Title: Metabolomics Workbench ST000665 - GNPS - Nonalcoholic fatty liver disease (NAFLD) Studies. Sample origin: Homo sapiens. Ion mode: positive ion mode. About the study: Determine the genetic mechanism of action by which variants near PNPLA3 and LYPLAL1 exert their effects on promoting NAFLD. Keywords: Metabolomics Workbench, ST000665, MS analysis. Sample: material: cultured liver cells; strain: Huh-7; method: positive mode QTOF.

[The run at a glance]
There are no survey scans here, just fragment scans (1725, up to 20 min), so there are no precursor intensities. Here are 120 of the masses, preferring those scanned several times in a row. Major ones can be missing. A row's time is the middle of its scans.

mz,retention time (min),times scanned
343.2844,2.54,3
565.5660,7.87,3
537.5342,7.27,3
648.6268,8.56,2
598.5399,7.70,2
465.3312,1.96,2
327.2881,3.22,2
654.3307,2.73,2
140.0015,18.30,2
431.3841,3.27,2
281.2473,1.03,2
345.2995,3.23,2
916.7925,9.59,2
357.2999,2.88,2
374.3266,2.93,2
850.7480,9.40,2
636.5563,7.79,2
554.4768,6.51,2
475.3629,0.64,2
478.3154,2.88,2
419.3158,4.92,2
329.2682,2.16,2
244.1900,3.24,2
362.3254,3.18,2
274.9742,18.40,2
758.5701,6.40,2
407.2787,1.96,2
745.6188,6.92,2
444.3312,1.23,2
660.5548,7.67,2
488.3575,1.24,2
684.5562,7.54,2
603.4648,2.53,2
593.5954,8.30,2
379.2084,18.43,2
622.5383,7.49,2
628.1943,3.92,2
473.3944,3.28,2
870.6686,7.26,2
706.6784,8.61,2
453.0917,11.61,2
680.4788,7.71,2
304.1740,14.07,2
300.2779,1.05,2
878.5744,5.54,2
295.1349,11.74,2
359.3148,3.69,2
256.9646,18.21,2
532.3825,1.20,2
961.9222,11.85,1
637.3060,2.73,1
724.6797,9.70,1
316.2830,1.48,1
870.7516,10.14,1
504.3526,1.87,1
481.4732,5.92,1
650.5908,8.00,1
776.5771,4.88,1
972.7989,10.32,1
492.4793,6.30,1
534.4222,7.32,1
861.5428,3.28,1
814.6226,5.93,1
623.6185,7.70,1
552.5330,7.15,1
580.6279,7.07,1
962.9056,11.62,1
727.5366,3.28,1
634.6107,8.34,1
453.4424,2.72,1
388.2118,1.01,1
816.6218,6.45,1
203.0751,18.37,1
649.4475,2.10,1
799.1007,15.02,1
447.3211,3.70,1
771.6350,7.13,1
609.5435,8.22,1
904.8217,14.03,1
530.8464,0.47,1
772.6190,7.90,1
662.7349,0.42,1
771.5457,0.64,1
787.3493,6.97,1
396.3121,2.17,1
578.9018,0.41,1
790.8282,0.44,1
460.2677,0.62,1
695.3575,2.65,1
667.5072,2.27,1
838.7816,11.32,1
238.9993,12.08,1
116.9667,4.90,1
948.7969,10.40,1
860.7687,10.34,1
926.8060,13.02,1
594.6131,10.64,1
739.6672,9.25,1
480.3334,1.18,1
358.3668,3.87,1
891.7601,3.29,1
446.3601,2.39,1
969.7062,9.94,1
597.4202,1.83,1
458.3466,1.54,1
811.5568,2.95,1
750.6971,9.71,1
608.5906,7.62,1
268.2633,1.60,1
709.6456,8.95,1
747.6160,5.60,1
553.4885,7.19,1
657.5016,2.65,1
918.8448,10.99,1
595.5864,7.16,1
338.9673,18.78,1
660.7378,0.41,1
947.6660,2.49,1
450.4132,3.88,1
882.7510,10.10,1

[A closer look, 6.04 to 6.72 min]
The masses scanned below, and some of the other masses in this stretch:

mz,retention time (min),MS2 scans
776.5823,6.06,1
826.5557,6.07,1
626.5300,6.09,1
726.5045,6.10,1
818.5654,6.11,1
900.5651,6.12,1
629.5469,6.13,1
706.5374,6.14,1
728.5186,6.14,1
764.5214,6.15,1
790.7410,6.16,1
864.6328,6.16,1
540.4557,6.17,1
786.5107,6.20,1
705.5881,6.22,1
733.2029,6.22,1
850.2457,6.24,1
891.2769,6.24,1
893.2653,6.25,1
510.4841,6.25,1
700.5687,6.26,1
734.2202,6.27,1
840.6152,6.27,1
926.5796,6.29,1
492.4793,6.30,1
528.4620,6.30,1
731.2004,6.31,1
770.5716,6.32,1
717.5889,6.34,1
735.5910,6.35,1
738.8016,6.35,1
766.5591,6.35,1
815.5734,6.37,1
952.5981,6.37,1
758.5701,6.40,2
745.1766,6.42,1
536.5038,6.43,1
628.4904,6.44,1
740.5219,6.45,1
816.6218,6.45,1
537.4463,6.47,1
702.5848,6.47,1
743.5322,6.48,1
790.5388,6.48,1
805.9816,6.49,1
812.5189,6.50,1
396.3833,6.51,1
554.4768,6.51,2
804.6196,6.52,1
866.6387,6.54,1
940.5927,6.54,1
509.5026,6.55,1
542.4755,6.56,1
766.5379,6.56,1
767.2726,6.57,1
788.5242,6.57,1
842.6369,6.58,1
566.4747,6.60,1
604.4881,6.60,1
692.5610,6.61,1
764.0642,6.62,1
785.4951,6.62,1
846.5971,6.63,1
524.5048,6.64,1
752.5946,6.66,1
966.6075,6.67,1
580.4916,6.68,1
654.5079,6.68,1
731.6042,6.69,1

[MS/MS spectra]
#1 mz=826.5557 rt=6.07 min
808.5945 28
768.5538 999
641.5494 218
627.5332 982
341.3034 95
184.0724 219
Likely formula C45H80NO10P ([M+H]+, ion C45H81NO10P+). A better scan would help confirm this. Estimated probability 0.82.
Peaks: 768.5538: C43H79NO8P+ (loss of C2H2O2) | 641.5494: C42H73O4+ | 627.5332: C41H71O4+

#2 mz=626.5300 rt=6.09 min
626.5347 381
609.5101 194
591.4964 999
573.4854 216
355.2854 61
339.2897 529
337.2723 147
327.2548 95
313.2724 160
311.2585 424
Best ion formula, uncertain: C37H72NO6+.
Peaks: 626.5347: precursor | 609.5101: C37H69O6+ (loss of NH3) | 591.4964: C37H67O5+ (loss of H2O + NH3) | 573.4854: C37H65O4+ (loss of 2 H2O + NH3) | 355.2854: C21H39O4+ | 339.2897: C21H39O3+ | 337.2723: C21H37O3+ | 327.2548: C19H35O4+ | 311.2585: C19H35O3+

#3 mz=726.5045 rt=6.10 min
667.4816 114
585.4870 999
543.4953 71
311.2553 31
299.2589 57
Lipid: PE 35:4 (C40H72NO8P, [M+H]+). Only the total of carbons and double bonds is known.
Peaks: 585.4870: C38H65O4+ | 299.2589: C18H35O3+

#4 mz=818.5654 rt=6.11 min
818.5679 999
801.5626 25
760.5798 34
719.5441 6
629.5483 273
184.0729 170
Best ion formula, uncertain: C47H81NO8P+. Estimated probability 0.51.
Peaks: 818.5679: precursor | 184.0729: C5H15NO4P+

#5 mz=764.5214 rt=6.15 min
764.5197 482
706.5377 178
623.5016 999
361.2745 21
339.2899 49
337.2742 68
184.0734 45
[M+H]+ of PE 38:6, C43H74NO8P (rule-based lipid annotation). Only the total of carbons and double bonds is known.
Peaks: 764.5197: precursor | 339.2899: C21H39O3+ | 337.2742: C21H37O3+

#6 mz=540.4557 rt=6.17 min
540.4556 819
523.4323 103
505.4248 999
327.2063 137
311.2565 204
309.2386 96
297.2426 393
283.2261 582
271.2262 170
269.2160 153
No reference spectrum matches. No confident formula. Losses from the precursor: NH3 to 523.4323, H2O + NH3 to 505.4248.

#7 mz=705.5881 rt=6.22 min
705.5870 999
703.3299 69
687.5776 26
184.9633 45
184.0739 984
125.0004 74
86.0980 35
Fragments are those of a sphingomyelin. Mass fits SM 34:0;O2, C39H81N2O6P, as [M+H]+. Only the total of carbons and double bonds is known.
Peaks: 705.5870: precursor | 184.0739: C5H15NO4P+ | 125.0004: C2H6O4P+

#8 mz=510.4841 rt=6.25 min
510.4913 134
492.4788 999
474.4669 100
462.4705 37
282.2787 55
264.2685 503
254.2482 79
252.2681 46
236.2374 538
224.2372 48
Level 3: Cer 32:1;O2 | C32H63NO3 | [M+H]+. Sum composition; the individual chains are not resolved.
Peaks: 510.4913: precursor | 492.4788: C32H62NO2+ (loss of H2O) | 474.4669: C32H60NO+ (loss of 2 H2O) | 282.2787: C18H36NO+ | 264.2685: C18H34N+ | 254.2482: C16H32NO+ | 252.2681: C17H34N+ | 236.2374: C16H30N+ | 224.2372: C15H30N+

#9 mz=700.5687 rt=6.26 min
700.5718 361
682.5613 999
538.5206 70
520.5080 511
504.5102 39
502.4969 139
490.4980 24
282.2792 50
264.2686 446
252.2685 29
Fragments are those of a hexosylceramide. Mass fits HexCer 18:1;O2/16:0, C40H77NO8, as [M+H]+.
Peaks: 700.5718: precursor | 682.5613: C40H76NO7+ (loss of H2O) | 538.5206: C34H68NO3+ | 520.5080: C34H66NO2+ | 502.4969: C34H64NO+ | 282.2792: C18H36NO+ | 264.2686: C18H34N+

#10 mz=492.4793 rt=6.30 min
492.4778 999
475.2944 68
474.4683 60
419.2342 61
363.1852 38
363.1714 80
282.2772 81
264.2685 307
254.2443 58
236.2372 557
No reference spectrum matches. Tentative formulas, best first: C32H62NO2+ 0.84. Under C32H62NO2+: fragment formulas: 474.4683 C32H60NO+, 264.2685 C18H34N+, 236.2372 C16H30N+.

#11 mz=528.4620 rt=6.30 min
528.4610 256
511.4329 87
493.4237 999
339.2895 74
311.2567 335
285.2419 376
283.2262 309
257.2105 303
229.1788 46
DG 28:1, C31H58O5, [M+NH4]+; diacylglycerol by its class-specific fragments. Sum composition; the individual chains are not resolved.
Peaks: 528.4610: precursor | 493.4237: C31H57O4+ (loss of H2O + NH3) | 339.2895: C21H39O3+ | 285.2419: C17H33O3+ | 283.2262: C17H31O3+ | 257.2105: C15H29O3+

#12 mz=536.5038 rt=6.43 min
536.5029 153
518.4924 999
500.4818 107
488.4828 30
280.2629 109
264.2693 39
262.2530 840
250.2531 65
Likely formula C34H65NO3 ([M+H]+, ion C34H66NO3+). Estimated probability 1.00. Class: Sphingolipids.
Peaks: 536.5029: precursor | 518.4924: C34H64NO2+ (loss of H2O) | 500.4818: C34H62NO+ (loss of 2 H2O) | 280.2629: C18H34NO+ | 262.2530: C18H32N+ | 250.2531: C17H32N+

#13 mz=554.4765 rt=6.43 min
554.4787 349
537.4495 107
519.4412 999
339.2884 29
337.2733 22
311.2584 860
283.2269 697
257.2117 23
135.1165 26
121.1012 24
[M+NH4]+ of DG 14:1_16:1, C33H60O5 (rule-based lipid annotation).
Peaks: 554.4787: precursor | 537.4495: C33H61O5+ (loss of NH3) | 519.4412: C33H59O4+ (loss of H2O + NH3) | 311.2584: C19H35O3+ | 283.2269: C17H31O3+

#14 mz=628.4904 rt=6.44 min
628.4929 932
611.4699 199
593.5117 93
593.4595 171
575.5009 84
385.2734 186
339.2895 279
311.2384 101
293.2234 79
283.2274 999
Lipid: DG 14:1_22:6 (C39H62O5, [M+NH4]+). Chain lengths come from the fragments; sn-positions and double-bond positions are open.
Peaks: 628.4929: precursor | 611.4699: C39H63O5+ (loss of NH3) | 593.4595: C39H61O4+ (loss of H2O + NH3) | 385.2734: C25H37O3+ | 339.2895: C21H39O3+ | 311.2384: C22H31O+ | 283.2274: C17H31O3+

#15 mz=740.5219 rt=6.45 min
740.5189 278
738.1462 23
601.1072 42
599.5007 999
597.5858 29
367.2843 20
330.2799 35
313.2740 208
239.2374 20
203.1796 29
Lipid: PE 36:4 (C41H74NO8P, [M+H]+).
Peaks: 740.5189: precursor | 313.2740: C19H37O3+

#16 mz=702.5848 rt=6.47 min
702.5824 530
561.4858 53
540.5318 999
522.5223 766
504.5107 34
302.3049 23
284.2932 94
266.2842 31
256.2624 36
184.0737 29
C40H80NO8+ fits the precursor's mass; [M+H]+ of C40H79NO8. Structure not assigned.
Peaks: 702.5824: precursor | 540.5318: C38H68O+• | 522.5223: C34H68NO2+

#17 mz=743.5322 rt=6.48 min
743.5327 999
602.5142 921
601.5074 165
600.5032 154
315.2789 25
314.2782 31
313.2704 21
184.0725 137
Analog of PE 36:3; mass difference +0.9952, +N -CH. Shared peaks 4, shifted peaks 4. Formula C40H75N2O8P, [M+H]+. The formula is firmer than the structure.
Peaks: 743.5327: precursor | 602.5142: C38H68NO4+ | 600.5032: C38H66NO4+ | 315.2789: C21H35N2+

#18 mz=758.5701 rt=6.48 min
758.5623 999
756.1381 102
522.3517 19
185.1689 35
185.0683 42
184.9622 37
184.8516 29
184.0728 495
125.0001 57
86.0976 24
Level 3: PC 34:2 | C42H80NO8P | [M+H]+.
Peaks: 184.0728: C5H15NO4P+ | 125.0001: C2H6O4P+ | 86.0976: C5H12N+

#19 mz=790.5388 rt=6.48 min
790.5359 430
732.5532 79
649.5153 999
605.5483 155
Fragments are those of a phosphatidylethanolamine. Mass fits PE 40:7, C45H76NO8P, as [M+H]+. Sum composition; the individual chains are not resolved.

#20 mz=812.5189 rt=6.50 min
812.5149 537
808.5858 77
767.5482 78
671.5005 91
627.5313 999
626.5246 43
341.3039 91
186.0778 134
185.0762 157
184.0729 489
Comes out with scan 19, and the two masses fit one molecule, C45H76NO8P, as [M+H]+ there and [M+Na]+ here. So this ion is probably C45H76NNaO8P+.
Peaks: 812.5149: precursor | 341.3039: C21H41O3+

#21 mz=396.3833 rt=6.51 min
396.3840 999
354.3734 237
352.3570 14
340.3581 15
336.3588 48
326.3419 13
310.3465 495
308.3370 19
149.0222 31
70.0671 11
Composition C25H50NO2+; not identified further. Estimated probability 0.95.
Peaks: 396.3840: precursor | 354.3734: C23H48NO+ (loss of C2H2O) | 310.3465: C21H44N+ (loss of C4H6O2)

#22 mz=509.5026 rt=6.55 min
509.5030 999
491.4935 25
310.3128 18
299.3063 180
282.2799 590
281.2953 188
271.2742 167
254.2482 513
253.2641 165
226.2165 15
Likely formula C32H64N2O2 ([M+H]+, ion C32H65N2O2+). Estimated probability 0.93. Class: Fatty Acyls.
Structure candidates for C32H64N2O2 [M+H]+, most likely first: N-[2-(tetradecanoylamino)ethyl]hexadecanamide, CCCCCCCCCCCCCCCC(=O)NCCNC(=O)CCCCCCCCCCCCC (0.50) | other (0.50)
Peaks: 509.5030: precursor | 491.4935: C32H63N2O+ (loss of H2O) | 299.3063: C18H39N2O+ | 282.2799: C18H36NO+ | 281.2953: C18H37N2+ | 271.2742: C16H35N2O+ | 254.2482: C16H32NO+ | 253.2641: C16H33N2+

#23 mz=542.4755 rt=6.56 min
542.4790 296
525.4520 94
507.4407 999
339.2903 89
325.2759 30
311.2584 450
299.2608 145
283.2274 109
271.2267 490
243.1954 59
The fragments point to diacylglycerol: DG 13:0_16:1, C32H60O5, [M+NH4]+. Chain lengths come from the fragments; sn-positions and double-bond positions are open.
Peaks: 542.4790: precursor | 525.4520: C32H61O5+ (loss of NH3) | 507.4407: C32H59O4+ (loss of H2O + NH3) | 339.2903: C21H39O3+ | 311.2584: C19H35O3+ | 299.2608: C18H35O3+ | 283.2274: C17H31O3+ | 271.2267: C16H31O3+ | 243.1954: C14H27O3+

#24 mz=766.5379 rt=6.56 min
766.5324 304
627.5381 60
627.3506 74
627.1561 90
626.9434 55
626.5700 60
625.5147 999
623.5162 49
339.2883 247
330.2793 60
Lipid: PE 38:5 (C43H76NO8P, [M+H]+). Only the total of carbons and double bonds is known.
Peaks: 766.5324: precursor | 627.5381: C41H71O4+ | 623.5162: C38H72O4P+ | 339.2883: C21H39O3+ | 330.2793: C22H36NO+

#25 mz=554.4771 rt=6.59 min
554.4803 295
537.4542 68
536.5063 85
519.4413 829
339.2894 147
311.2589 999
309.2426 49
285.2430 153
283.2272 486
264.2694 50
diacylglycerol; DG 14:1_16:1; C33H60O5; [M+NH4]+. Double-bond positions are not determined.
Peaks: 554.4803: precursor | 537.4542: C33H61O5+ (loss of NH3) | 519.4413: C33H59O4+ (loss of H2O + NH3) | 339.2894: C21H39O3+ | 311.2589: C19H35O3+ | 309.2426: C19H33O3+ | 285.2430: C17H33O3+ | 283.2272: C17H31O3+ | 264.2694: C18H34N+

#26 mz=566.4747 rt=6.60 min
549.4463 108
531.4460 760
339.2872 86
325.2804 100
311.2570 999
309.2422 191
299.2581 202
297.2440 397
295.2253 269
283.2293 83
DG 31:3, C34H60O5, [M+NH4]+; diacylglycerol by its class-specific fragments. Sum composition; the individual chains are not resolved.
Peaks: 531.4460: C34H59O4+ (loss of H2O + NH3) | 311.2570: C19H35O3+ | 309.2422: C19H33O3+ | 299.2581: C18H35O3+ | 297.2440: C18H33O3+ | 283.2293: C17H31O3+

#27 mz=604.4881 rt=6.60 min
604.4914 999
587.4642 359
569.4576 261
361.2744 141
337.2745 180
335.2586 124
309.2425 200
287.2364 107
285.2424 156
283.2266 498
Fragments are those of a diacylglycerol. Mass fits DG 34:5, C37H62O5, as [M+NH4]+. Only the total of carbons and double bonds is known.
Peaks: 604.4914: precursor | 569.4576: C37H61O4+ (loss of H2O + NH3) | 361.2744: C23H37O3+ | 337.2745: C21H37O3+ | 335.2586: C21H35O3+ | 309.2425: C19H33O3+ | 287.2364: C20H31O+ | 285.2424: C17H33O3+ | 283.2266: C17H31O3+

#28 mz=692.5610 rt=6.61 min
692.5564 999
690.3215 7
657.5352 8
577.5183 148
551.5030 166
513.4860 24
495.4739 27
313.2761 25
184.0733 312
Lipid PC O-30:0 (C38H78NO7P, [M+H]+); chains and positions are not fixed. Estimated probability 0.96.
Peaks: 692.5564: precursor | 577.5183: C37H69O4+ | 551.5030: C35H67O4+ | 513.4860: C32H65O4+ | 313.2761: C19H37O3+ | 184.0733: C5H15NO4P+

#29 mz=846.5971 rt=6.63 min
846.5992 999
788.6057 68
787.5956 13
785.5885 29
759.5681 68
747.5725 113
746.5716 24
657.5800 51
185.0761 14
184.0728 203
Formula only (level 4): ion C49H85NO8P+; adduct uncertain.
Peaks: 846.5992: precursor | 785.5885: C48H82O6P+ (loss of CH3NO2) | 759.5681: C46H80O6P+ (loss of C3H5NO2) | 747.5725: C45H80O6P+ (loss of C4H5NO2) | 184.0728: C5H15NO4P+

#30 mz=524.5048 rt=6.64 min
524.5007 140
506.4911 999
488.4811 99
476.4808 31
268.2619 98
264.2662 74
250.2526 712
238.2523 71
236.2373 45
Best formula C33H65NO3 as [M+H]+; not identified further.
Peaks: 524.5007: precursor | 506.4911: C33H64NO2+ (loss of H2O) | 488.4811: C33H62NO+ (loss of 2 H2O) | 250.2526: C17H32N+ | 238.2523: C16H32N+ | 236.2373: C16H30N+

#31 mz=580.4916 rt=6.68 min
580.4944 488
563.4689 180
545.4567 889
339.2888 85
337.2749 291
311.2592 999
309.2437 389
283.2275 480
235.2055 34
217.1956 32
Fragments are those of a diacylglycerol. Mass fits DG 32:3, C35H62O5, as [M+NH4]+.
Peaks: 580.4944: precursor | 563.4689: C35H63O5+ (loss of NH3) | 545.4567: C35H61O4+ (loss of H2O + NH3) | 339.2888: C21H39O3+ | 337.2749: C21H37O3+ | 311.2592: C19H35O3+ | 309.2437: C19H33O3+ | 283.2275: C17H31O3+

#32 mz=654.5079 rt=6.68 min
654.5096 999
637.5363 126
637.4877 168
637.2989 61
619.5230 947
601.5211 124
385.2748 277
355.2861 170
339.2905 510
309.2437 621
Best ion formula, uncertain: C41H68NO5+. The call may need more than this one scan. Estimated probability 0.58.
Peaks: 654.5096: precursor | 637.4877: C41H65O5+ (loss of NH3) | 385.2748: C25H37O3+ | 355.2861: C21H39O4+ | 339.2905: C21H39O3+ | 309.2437: C19H33O3+

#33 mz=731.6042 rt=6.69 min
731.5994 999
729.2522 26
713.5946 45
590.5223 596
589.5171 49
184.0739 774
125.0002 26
Fragments are those of a sphingomyelin. Mass fits SM 36:1;O2, C41H83N2O6P, as [M+H]+. Sum composition; the individual chains are not resolved.
Peaks: 713.5946: C41H82N2O5P+ (loss of H2O) | 184.0739: C5H15NO4P+

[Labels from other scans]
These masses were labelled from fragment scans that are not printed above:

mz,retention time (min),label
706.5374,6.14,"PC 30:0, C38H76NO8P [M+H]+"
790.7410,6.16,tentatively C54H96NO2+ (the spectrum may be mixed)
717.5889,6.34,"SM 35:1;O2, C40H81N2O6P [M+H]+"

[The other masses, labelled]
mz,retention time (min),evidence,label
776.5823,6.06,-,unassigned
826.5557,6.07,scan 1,probably C45H80NO10P [M+H]+
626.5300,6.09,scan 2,tentatively C37H72NO6+
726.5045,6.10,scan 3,"PE 35:4, C40H72NO8P [M+H]+"
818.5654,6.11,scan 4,tentatively C47H81NO8P+
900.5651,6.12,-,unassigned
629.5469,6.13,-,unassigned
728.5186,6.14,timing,probably [M+Na]+ of the molecule that gives 706.5374 (PC 30:0)
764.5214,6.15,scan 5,"PE 38:6, C43H74NO8P [M+H]+"
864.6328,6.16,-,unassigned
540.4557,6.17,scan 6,unassigned
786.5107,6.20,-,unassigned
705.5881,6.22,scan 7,"SM 34:0;O2, C39H81N2O6P [M+H]+"
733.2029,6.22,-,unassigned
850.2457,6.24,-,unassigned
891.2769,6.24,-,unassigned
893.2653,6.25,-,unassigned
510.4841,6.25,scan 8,"Cer 32:1;O2, C32H63NO3 [M+H]+"
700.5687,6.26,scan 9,"HexCer 18:1;O2/16:0, C40H77NO8 [M+H]+"
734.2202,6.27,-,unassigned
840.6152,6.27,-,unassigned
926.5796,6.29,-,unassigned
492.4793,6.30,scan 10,unassigned
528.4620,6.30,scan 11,"DG 28:1, C31H58O5 [M+NH4]+"
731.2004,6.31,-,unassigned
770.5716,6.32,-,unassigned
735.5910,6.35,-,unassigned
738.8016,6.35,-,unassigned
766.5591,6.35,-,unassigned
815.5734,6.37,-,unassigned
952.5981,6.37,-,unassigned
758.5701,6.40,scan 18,"PC 34:2, C42H80NO8P [M+H]+"
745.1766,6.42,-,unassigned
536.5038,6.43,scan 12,probably C34H65NO3 [M+H]+
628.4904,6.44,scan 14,"DG 14:1_22:6, C39H62O5 [M+NH4]+"
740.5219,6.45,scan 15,"PE 36:4, C41H74NO8P [M+H]+"
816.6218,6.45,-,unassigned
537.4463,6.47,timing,probably [M+H]+ of the molecule that gives 554.4768 (DG 14:1_16:1)
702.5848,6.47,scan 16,probably C40H79NO8 [M+H]+
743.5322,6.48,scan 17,probably C40H75N2O8P [M+H]+
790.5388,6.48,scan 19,"PE 40:7, C45H76NO8P [M+H]+"
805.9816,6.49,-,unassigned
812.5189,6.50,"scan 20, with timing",probably [M+Na]+ of the molecule that gives 790.5388 (PE 40:7)
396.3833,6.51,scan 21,C25H50NO2+
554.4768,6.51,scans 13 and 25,"DG 14:1_16:1, C33H60O5 [M+NH4]+"
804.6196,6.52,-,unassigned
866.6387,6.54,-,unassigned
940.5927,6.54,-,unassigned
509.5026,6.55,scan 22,probably C32H64N2O2 [M+H]+
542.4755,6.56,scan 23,"DG 13:0_16:1, C32H60O5 [M+NH4]+"
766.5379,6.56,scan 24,"PE 38:5, C43H76NO8P [M+H]+"
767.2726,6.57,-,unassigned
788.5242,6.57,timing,probably [M+Na]+ of the molecule that gives 766.5379 (PE 38:5)
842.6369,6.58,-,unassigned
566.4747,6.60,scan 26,"DG 31:3, C34H60O5 [M+NH4]+"
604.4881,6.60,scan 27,"DG 34:5, C37H62O5 [M+NH4]+"
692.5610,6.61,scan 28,"PC O-30:0, C38H78NO7P [M+H]+"
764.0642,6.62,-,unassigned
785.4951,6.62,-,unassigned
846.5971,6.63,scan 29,C49H85NO8P+
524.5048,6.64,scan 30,probably C33H65NO3 [M+H]+
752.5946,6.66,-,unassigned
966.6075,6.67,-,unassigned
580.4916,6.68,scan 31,"DG 32:3, C35H62O5 [M+NH4]+"
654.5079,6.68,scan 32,tentatively C41H68NO5+
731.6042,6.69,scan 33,"SM 36:1;O2, C41H83N2O6P [M+H]+"

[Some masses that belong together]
- At 6.14 min, 2 masses probably come from one molecule, PC 30:0 (C38H76NO8P): 706.5374 [M+H]+ and 728.5186 [M+Na]+.
- At 6.48 min, 2 masses probably come from one molecule, PE 40:7 (C45H76NO8P): 790.5388 [M+H]+ and 812.5189 [M+Na]+.
- At 6.51 min, 2 masses probably come from one molecule, DG 14:1_16:1 (C33H60O5): 554.4768 [M+NH4]+ and 537.4463 [M+H]+.
- At 6.56 min, 2 masses probably come from one molecule, PE 38:5 (C43H76NO8P): 766.5379 [M+H]+ and 788.5242 [M+Na]+.